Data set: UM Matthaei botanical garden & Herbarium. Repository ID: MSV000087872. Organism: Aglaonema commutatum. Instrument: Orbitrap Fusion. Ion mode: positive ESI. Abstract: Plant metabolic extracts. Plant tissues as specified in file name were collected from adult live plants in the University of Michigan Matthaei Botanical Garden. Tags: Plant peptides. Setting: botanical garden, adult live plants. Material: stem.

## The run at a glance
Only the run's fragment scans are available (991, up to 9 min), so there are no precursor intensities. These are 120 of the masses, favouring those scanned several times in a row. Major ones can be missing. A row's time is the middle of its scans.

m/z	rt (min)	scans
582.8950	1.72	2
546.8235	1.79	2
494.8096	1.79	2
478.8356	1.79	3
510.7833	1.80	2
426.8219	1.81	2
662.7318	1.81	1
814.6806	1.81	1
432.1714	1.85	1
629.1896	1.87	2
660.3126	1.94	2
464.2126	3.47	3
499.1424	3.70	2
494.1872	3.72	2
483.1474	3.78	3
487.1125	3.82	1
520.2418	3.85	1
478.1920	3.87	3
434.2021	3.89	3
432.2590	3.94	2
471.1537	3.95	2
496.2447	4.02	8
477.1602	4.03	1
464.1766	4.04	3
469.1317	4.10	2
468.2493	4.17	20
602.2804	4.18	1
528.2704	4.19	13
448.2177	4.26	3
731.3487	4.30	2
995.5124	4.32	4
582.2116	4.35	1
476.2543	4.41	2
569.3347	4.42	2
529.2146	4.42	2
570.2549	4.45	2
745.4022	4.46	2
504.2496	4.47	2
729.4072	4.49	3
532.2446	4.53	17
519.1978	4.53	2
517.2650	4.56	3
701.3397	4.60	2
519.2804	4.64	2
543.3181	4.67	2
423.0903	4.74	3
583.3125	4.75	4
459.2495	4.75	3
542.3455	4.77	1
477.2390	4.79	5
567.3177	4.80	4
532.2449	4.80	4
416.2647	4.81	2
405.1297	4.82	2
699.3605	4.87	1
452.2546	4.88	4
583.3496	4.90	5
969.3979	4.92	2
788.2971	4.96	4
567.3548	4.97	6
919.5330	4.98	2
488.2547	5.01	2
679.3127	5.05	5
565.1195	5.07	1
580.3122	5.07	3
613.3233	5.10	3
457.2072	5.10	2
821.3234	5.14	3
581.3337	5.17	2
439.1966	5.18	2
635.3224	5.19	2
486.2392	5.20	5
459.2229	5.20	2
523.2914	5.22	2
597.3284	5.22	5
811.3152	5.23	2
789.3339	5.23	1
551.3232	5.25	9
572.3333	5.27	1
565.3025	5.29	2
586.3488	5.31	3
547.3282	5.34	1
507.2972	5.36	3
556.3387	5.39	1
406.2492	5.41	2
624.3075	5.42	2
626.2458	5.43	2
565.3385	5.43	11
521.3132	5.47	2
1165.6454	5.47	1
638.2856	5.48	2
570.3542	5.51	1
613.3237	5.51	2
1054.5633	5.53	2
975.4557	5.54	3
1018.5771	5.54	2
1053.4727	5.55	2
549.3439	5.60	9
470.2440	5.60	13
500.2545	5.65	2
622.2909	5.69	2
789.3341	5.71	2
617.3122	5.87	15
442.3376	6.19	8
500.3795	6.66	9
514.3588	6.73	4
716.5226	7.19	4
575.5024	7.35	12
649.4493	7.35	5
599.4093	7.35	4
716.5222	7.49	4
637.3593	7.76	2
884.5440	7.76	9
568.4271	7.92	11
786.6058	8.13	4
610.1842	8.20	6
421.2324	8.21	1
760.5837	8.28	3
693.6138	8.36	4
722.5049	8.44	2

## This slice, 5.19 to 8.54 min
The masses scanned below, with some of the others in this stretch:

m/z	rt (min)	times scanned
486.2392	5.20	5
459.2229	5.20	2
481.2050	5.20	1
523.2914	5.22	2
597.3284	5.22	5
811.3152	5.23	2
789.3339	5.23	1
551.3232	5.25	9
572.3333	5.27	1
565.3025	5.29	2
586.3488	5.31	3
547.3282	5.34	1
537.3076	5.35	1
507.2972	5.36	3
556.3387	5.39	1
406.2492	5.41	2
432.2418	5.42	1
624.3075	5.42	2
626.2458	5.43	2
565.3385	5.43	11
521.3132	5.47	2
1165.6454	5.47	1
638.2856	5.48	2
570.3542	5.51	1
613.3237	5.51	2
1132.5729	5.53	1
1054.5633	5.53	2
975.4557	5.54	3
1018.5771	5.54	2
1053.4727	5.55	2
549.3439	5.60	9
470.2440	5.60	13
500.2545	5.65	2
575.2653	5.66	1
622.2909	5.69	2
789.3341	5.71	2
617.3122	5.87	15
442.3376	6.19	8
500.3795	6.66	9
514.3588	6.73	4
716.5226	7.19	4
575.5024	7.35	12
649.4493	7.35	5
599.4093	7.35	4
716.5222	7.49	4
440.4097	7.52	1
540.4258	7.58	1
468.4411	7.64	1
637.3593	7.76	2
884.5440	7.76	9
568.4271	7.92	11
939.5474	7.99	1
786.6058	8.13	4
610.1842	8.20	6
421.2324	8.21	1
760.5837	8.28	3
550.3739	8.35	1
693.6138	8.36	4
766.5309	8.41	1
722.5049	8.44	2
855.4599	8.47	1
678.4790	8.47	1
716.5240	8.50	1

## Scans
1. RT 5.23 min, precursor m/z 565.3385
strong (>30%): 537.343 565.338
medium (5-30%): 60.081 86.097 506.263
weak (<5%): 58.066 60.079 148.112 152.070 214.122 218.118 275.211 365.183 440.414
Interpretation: Mass differences fit CO to 537.343. Small ions: 86.097 C5H12N+, 60.081 C3H10N+.

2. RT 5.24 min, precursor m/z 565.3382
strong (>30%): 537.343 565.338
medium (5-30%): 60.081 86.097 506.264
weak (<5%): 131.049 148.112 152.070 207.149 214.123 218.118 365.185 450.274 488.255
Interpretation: Mass differences fit CO to 537.343, C3H9N to 506.264. Small ions: 86.097 C5H12N+, 60.081 C3H10N+. Tentative formulas, best first: C32H45N4O5+, score 0.08.

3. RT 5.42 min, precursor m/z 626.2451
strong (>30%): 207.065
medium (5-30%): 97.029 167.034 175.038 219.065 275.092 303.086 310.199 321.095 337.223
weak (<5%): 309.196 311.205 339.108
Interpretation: Likely formula C29H36O14 ([M+NH4]+, ion C29H40NO14+). A better scan would help confirm this.
Possible structures for C29H36O14 [M+NH4]+ (probability): COc1cc2ccc3c(OC)c(OC4OC(COC5OC(C)C(O)C(O)C5O)C(O)C(O)C4O)ccc3c2c(OC)c1O (0.25) | something else (0.75)
Fragment ions: 97.029: C5H5O2+ | 167.034: C8H7O4+ | 207.065: C11H11O4+ | 219.065: C12H11O4+ | 275.092: C15H15O5+ | 303.086: C16H15O6+ | 337.223: C16H33O7+

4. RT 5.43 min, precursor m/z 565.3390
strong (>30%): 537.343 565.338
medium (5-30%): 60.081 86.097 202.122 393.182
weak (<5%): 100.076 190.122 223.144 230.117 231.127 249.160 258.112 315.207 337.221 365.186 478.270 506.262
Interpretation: Mass differences fit CO to 537.343. Small ions: 100.076 C5H10NO+, 86.097 C5H12N+, 60.081 C3H10N+. Tentative formulas, best first: C32H45N4O5+, score 0.08.

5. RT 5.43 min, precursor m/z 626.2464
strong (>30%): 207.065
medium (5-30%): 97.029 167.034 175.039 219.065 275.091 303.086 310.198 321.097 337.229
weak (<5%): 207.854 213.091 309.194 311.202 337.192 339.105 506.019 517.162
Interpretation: Ion formula probably C29H40NO14+. A better scan would help confirm this.
Possible structures for C29H36O14 [M+NH4]+ (probability): COc1cc2ccc3c(OC)c(OC4OC(COC5OC(C)C(O)C(O)C5O)C(O)C(O)C4O)ccc3c2c(OC)c1O (0.22) | something else (0.78)
Fragment ions: 97.029: C5H5O2+ | 167.034: C8H7O4+ | 175.039: C10H7O3+ | 207.065: C11H11O4+ | 219.065: C12H11O4+ | 275.091: C15H15O5+ | 303.086: C16H15O6+ | 321.097: C16H17O7+

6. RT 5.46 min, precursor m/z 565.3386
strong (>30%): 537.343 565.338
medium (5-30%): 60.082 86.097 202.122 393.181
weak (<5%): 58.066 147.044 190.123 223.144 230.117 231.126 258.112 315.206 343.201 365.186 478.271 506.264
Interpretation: Mass differences fit CO to 537.343, C3H9N to 506.264. Small ions: 86.097 C5H12N+, 60.082 C3H10N+, 58.066 C3H8N+.

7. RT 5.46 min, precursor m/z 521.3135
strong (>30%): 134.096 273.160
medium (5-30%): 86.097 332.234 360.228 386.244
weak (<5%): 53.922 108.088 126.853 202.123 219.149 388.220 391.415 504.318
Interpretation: Likely formula C30H40N4O4 ([M+H]+, ion C30H41N4O4+).
Possible structures for C30H40N4O4 [M+H]+ (probability): Sanjoinine B, CCC(C)C1NC(=O)C(NC(=O)C(Cc2ccccc2)NC)C(C(C)C)Oc2ccc(cc2)C=CNC1=O (0.17) | CNC(Cc1ccccc1)C(=O)NC1C(=O)NC(CC(C)C)C(=O)NC=Cc2ccc(cc2)OC1C(C)C (0.11) | something else (0.72)
Fragment ions: 86.097: C5H12N+ | 134.096: C9H12N+ | 219.149: C13H19N2O+ | 273.160: C16H21N2O2+ | 332.234: C19H30N3O2+ | 360.228: C20H30N3O3+ | 386.244: C22H32N3O3+

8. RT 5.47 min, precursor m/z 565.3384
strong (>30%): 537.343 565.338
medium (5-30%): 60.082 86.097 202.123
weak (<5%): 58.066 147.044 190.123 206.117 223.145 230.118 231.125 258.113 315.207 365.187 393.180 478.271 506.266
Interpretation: Mass differences fit CO to 537.343, C3H9N to 506.266. Small ions: 86.097 C5H12N+, 60.082 C3H10N+.

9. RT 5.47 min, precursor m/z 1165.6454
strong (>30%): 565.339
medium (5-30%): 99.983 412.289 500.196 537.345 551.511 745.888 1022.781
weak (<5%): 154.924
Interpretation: Ion formula probably C56H97N2O23+. This ion alone may not settle the call. Much of the strong signal is not assigned to this ion.

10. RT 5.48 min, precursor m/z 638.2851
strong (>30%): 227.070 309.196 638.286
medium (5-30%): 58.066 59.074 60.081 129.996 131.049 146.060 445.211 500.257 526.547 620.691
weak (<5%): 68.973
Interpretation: Small ions: 60.081 C3H10N+, 58.066 C3H8N+.

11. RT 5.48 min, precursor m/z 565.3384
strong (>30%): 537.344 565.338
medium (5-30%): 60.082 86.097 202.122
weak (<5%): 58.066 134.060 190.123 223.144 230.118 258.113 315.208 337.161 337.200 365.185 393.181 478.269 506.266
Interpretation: Mass differences fit CO to 537.344, C3H9N to 506.266. Small ions: 86.097 C5H12N+, 60.082 C3H10N+, 58.066 C3H8N+. Tentative formulas, best first: C32H45N4O5+, score 0.09.

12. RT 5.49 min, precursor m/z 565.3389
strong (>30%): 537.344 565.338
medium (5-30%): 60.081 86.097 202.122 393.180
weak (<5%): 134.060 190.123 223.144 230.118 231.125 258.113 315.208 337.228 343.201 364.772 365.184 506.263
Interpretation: Mass differences fit CO to 537.344. Small ions: 86.097 C5H12N+, 60.081 C3H10N+.

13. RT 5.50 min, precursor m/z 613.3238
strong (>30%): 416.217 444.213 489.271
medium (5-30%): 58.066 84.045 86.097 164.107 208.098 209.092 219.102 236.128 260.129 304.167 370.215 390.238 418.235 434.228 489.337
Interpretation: Small ions: 86.097 C5H12N+, 84.045 C4H6NO+.

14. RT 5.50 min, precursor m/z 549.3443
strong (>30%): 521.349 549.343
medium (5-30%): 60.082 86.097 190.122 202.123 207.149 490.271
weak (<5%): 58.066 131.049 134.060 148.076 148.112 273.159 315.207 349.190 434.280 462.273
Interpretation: Mass differences fit CO to 521.349, C3H9N to 490.271. Small ions: 86.097 C5H12N+, 60.082 C3H10N+, 58.066 C3H8N+.

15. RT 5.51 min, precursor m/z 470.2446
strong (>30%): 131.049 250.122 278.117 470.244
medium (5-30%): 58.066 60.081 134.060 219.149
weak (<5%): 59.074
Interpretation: Ion formula probably C29H32N3O3+.
Fragment ions: 58.066: C3H8N+ | 60.081: C3H10N+ | 131.049: C9H7O+ | 134.060: C8H8NO+ | 219.149: C13H19N2O+ | 250.122: C17H16NO+ | 278.117: C18H16NO2+ | 470.244: precursor

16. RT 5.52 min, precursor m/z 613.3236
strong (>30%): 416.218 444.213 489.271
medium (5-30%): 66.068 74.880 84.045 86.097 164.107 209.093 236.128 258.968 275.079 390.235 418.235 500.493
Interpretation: Small ions: 86.097 C5H12N+, 84.045 C4H6NO+.

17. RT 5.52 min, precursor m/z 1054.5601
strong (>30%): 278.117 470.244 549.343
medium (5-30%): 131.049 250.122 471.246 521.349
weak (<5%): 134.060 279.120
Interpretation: Ion formula probably C53H84NO20+. This ion alone may not settle the call.
Fragment ions: 131.049: C9H7O+ | 250.122: C17H16NO+ | 278.117: C18H16NO2+ | 470.244: C31H34O4+•

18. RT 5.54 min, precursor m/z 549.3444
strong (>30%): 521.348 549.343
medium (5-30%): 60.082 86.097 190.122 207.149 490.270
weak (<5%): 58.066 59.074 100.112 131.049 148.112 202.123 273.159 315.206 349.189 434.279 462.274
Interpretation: Mass differences fit CO to 521.348, C3H9N to 490.270. Small ions: 86.097 C5H12N+, 60.082 C3H10N+.

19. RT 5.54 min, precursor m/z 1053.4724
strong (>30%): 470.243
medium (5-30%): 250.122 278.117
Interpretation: Ion formula probably C50H78KO21+. This ion alone may not settle the call.

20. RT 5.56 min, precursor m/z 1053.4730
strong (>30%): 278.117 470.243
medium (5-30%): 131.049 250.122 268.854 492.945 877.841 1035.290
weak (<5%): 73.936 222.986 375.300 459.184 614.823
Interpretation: Ion formula probably C50H78KO21+. This ion alone may not settle the call.
Fragment ions: 131.049: C9H7O+ | 470.243: C26H39KO5+•

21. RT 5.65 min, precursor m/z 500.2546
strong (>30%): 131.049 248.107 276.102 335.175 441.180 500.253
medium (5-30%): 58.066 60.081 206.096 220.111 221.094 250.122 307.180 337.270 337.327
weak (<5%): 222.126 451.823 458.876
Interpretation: Ion formula probably C30H34N3O4+.
Fragment ions: 58.066: C3H8N+ | 60.081: C3H10N+ | 131.049: C9H7O+ | 206.096: C15H12N+ | 220.111: C16H14N+ | 248.107: C17H14NO+ | 250.122: C17H16NO+ | 276.102: C18H14NO2+ | 307.180: C20H23N2O+ | 335.175: C21H23N2O2+ | 441.180: C27H25N2O4+ (C3H9N lost) | 500.253: precursor

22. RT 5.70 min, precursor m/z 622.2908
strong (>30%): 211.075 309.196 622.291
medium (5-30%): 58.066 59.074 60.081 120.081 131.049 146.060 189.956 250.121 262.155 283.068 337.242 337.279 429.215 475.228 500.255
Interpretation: Small ions: 120.081 C8H10N+, 60.081 C3H10N+, 58.066 C3H8N+.

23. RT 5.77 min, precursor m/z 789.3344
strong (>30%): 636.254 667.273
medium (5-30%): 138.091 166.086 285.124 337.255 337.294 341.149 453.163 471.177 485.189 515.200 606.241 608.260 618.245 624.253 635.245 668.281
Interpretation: Likely formula C41H48N4O12 ([M+H]+, ion C41H49N4O12+). Likely class: Tetrapyrroles and derivatives. A better scan would help confirm this.
Fragment ions: 138.091: C8H12NO+ | 166.086: C9H12NO2+ | 285.124: C16H17N2O3+ | 337.255: C24H33O+ | 341.149: C19H21N2O4+ | 453.163: C19H25N4O9+ | 471.177: C24H27N2O8+ | 485.189: C20H29N4O10+ | 515.200: C21H31N4O11+ | 606.241: C29H38N2O12+• | 608.260: C32H38N3O9+ | 618.245: C33H36N3O9+ | 635.245: C33H37N3O10+• | 636.254: C33H38N3O10+ | 668.281: C34H42N3O11+

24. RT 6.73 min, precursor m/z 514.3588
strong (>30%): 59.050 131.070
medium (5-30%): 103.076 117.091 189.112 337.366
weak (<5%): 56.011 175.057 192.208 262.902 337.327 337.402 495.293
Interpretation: Likely formula C24H48O10 ([M+NH4]+, ion C24H52NO10+).
Possible structures for C24H48O10 [M+NH4]+ (probability): CC(O)COC(C)COC(C)COC(C)COC(C)COC(C)COC(C)COC(C)C(=O)O (in silico) (0.16) | CC(O)COC(C)COC(C)COC(C)C(=O)OC(C)COC(C)COC(C)COC(C)CO (0.08) | CC(O)COC(C)COC(C)COC(C)COC(C)COC(C)COC(C)COCCC(=O)O (0.04) | something else (0.72)
Fragment ions: 59.050: C3H7O+ | 103.076: C5H11O2+ | 117.091: C6H13O2+ | 131.070: C6H11O3+ | 189.112: C9H17O4+

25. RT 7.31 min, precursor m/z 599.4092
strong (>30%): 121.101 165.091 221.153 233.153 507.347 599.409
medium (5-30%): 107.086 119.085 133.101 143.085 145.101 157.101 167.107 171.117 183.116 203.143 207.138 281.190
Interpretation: Ion formula C40H55O4+; adduct and structure open. Likely class: Prenol lipids.
Fragment ions: 107.086: C8H11+ | 119.085: C9H11+ | 121.101: C9H13+ | 133.101: C10H13+ | 143.085: C11H11+ | 145.101: C11H13+ | 157.101: C12H13+ | 165.091: C10H13O2+ | 167.107: C10H15O2+ | 171.117: C13H15+ | 183.116: C14H15+ | 203.143: C14H19O+ | 207.138: C13H19O2+ | 221.153: C14H21O2+ | 233.153: C15H21O2+ | 281.190: C20H25O+ | 507.347: C33H47O4+ (C7H8 lost) | 599.409: precursor

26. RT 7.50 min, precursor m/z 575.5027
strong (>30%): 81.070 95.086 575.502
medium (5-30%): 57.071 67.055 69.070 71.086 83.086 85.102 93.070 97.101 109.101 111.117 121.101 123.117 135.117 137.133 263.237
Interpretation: Ion formula C37H67O4+; adduct and structure open.
Fragment ions: 57.071: C4H9+ | 67.055: C5H7+ | 69.070: C5H9+ | 71.086: C5H11+ | 81.070: C6H9+ | 83.086: C6H11+ | 85.102: C6H13+ | 93.070: C7H9+ | 95.086: C7H11+ | 97.101: C7H13+ | 109.101: C8H13+ | 111.117: C8H15+ | 121.101: C9H13+ | 123.117: C9H15+ | 135.117: C10H15+ | 137.133: C10H17+ | 263.237: C18H31O+ | 575.502: precursor

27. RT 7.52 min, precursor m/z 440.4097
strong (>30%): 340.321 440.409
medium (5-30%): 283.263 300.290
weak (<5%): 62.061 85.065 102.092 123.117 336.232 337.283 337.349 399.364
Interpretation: Likely formula C27H53NO3 ([M+H]+, ion C27H54NO3+). Likely class: Fatty Acyls.
Possible structures for C27H53NO3 [M+H]+ (probability): CCCCCCCCCCCCCCCC(=O)OCCN1C(C)(C)CC(O)CC1(C)C (in silico) (0.20) | something else (0.80)
Fragment ions: 62.061: C2H8NO+ | 123.117: C9H15+ | 283.263: C18H35O2+ | 300.290: C18H38NO2+ | 340.321: C21H42NO2+ | 440.409: precursor

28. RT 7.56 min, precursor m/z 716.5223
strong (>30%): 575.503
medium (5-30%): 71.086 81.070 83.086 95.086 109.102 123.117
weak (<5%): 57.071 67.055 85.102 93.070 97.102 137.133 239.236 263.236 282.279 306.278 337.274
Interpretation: Fragments are those of a phosphatidylethanolamine. Mass fits PE 34:2, C39H74NO8P, as [M+H]+.
Fragment ions: 71.086: C5H11+ | 81.070: C6H9+ | 83.086: C6H11+ | 95.086: C7H11+ | 109.102: C8H13+ | 123.117: C9H15+ | 239.236: C16H31O+ | 306.278: C20H36NO+ | 575.503: C37H67O4+

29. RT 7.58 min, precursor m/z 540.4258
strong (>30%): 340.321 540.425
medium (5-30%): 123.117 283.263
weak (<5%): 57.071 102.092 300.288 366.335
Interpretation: Ion formula C31H58NO6+; adduct and structure open. Likely class: Fatty Acyls.
Fragment ions: 102.092: C5H12NO+ | 123.117: C9H15+ | 283.263: C18H35O2+ | 340.321: C21H42NO2+ | 366.335: C23H44NO2+ | 540.425: precursor

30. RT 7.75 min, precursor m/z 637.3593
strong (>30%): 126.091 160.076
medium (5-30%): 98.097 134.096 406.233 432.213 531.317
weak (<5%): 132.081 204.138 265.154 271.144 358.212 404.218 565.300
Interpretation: Small ions: 134.096 C9H12N+, 98.097 C6H12N+.

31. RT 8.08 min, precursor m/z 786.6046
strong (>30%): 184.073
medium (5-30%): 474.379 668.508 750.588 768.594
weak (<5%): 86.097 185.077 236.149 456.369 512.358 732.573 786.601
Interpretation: Level 3: PC 36:2 | C44H84NO8P | [M+H]+.
Fragment ions: 184.073: C5H15NO4P+ | 236.149: C10H22NO5+ | 768.594: C44H83NO7P+ (H2O lost) | 786.601: precursor

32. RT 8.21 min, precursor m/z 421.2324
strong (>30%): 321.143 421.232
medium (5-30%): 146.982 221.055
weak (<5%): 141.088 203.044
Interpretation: Likely formula C18H39O7P ([M+Na]+, ion C18H39NaO7P+). Likely class: Organic phosphoric acids and derivatives.
Possible structures for C18H39O7P [M+Na]+ (probability): Tri(butoxyethyl)phosphate, CCCCOCCOP(=O)(OCCOCCCC)OCCOCCCC (0.17) | something else (0.83)
Fragment ions: 146.982: C2H5NaO4P+ | 203.044: C6H13NaO4P+ | 221.055: C6H15NaO5P+ | 321.143: C12H27NaO6P+ | 421.232: precursor

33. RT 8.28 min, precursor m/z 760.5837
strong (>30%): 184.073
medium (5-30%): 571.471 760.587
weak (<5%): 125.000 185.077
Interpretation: [M+H]+ of PC 34:1, C42H82NO8P (rule-based lipid annotation).
Fragment ions: 184.073: C5H15NO4P+ | 760.587: precursor

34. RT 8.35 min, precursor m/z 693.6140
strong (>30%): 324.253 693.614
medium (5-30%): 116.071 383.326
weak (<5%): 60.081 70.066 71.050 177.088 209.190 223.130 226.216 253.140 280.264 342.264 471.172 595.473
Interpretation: Tentative formulas, best first: C42H81N2O5+, score 0.76. Assuming C42H81N2O5+: assigned product ions: 383.326 C22H43N2O3+, 342.264 C19H36NO4+, 324.253 C19H34NO3+, 209.190 C14H25O+, 116.071 C5H10NO2+, 70.066 C4H8N+, 60.081 C3H10N+.

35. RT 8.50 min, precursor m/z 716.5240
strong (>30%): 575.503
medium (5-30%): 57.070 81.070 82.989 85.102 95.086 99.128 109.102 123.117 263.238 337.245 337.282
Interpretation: phosphatidylethanolamine; PE 34:2; C39H74NO8P; [M+H]+.
Fragment ions: 57.070: C4H9+ | 81.070: C6H9+ | 82.989: H4O3P+ | 85.102: C6H13+ | 95.086: C7H11+ | 109.102: C8H13+ | 123.117: C9H15+ | 263.238: C18H31O+ | 575.503: C37H67O4+

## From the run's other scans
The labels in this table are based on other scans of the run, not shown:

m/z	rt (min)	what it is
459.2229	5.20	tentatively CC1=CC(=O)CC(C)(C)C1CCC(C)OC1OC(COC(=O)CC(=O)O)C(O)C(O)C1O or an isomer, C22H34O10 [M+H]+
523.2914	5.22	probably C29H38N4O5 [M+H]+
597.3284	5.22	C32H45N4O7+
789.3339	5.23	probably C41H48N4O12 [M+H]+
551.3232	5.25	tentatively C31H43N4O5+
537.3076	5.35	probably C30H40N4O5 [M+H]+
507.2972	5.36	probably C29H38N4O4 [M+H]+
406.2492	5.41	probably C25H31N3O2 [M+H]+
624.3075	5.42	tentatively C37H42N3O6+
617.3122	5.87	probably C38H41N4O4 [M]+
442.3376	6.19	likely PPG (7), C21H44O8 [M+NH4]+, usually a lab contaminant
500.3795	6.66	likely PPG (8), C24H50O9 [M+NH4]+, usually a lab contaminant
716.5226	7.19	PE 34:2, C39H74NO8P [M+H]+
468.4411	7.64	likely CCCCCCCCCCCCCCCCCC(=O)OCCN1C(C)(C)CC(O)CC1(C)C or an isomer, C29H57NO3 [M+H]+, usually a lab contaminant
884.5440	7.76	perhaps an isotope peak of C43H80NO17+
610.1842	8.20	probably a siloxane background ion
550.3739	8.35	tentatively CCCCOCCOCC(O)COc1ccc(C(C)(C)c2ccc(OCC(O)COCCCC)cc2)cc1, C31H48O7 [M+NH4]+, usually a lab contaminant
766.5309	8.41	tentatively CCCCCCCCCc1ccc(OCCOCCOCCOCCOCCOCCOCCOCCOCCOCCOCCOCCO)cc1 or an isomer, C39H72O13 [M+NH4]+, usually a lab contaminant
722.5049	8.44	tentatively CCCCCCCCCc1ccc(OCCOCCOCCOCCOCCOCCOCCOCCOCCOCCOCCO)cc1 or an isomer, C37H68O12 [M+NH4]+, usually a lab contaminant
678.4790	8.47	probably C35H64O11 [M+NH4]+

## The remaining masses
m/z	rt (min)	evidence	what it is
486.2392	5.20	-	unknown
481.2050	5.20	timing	probably [M+Na]+ of the molecule that gives 459.2229 (C22H34O10)
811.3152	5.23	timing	probably [M+Na]+ of the molecule that gives 789.3339 (C41H48N4O12)
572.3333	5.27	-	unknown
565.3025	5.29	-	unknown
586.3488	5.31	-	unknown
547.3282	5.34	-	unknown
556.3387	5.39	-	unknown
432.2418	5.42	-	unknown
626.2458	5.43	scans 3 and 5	probably C29H36O14 [M+NH4]+
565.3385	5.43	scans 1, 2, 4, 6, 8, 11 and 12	unknown
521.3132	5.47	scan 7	probably C30H40N4O4 [M+H]+
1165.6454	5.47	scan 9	tentatively C56H97N2O23+ (the spectrum may be mixed)
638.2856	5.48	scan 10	unknown
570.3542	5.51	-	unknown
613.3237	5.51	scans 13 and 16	unknown
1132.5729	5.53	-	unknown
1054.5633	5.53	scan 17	tentatively C53H84NO20+
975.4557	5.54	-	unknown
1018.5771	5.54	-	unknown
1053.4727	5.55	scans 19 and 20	tentatively C50H78KO21+
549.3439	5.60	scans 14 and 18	unknown
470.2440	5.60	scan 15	tentatively C29H32N3O3+
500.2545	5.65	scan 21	tentatively C30H34N3O4+
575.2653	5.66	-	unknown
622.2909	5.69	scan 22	unknown
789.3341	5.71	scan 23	probably C41H48N4O12 [M+H]+
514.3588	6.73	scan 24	probably C24H48O10 [M+NH4]+
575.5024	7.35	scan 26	C37H67O4+
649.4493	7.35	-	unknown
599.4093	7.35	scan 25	C40H55O4+
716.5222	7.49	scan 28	PE 34:2, C39H74NO8P [M+H]+
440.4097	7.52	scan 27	probably C27H53NO3 [M+H]+
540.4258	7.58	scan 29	C31H58NO6+
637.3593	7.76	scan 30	unknown
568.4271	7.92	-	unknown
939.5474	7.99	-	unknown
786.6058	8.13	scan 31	PC 36:2, C44H84NO8P [M+H]+
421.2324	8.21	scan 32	probably C18H39O7P [M+Na]+
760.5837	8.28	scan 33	PC 34:1, C42H82NO8P [M+H]+
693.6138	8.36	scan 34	unknown
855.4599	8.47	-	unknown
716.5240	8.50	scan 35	PE 34:2, C39H74NO8P [M+H]+

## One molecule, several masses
- At 5.20 min, 2 masses probably come from one molecule, tentatively CC1=CC(=O)CC(C)(C)C1CCC(C)OC1OC(COC(=O)CC(=O)O)C(O)C(O)C1O or an isomer (C22H34O10): 459.2229 [M+H]+ and 481.2050 [M+Na]+.
- At 5.23 min, 2 masses probably come from one molecule, C41H48N4O12: 789.3339 [M+H]+ and 811.3152 [M+Na]+.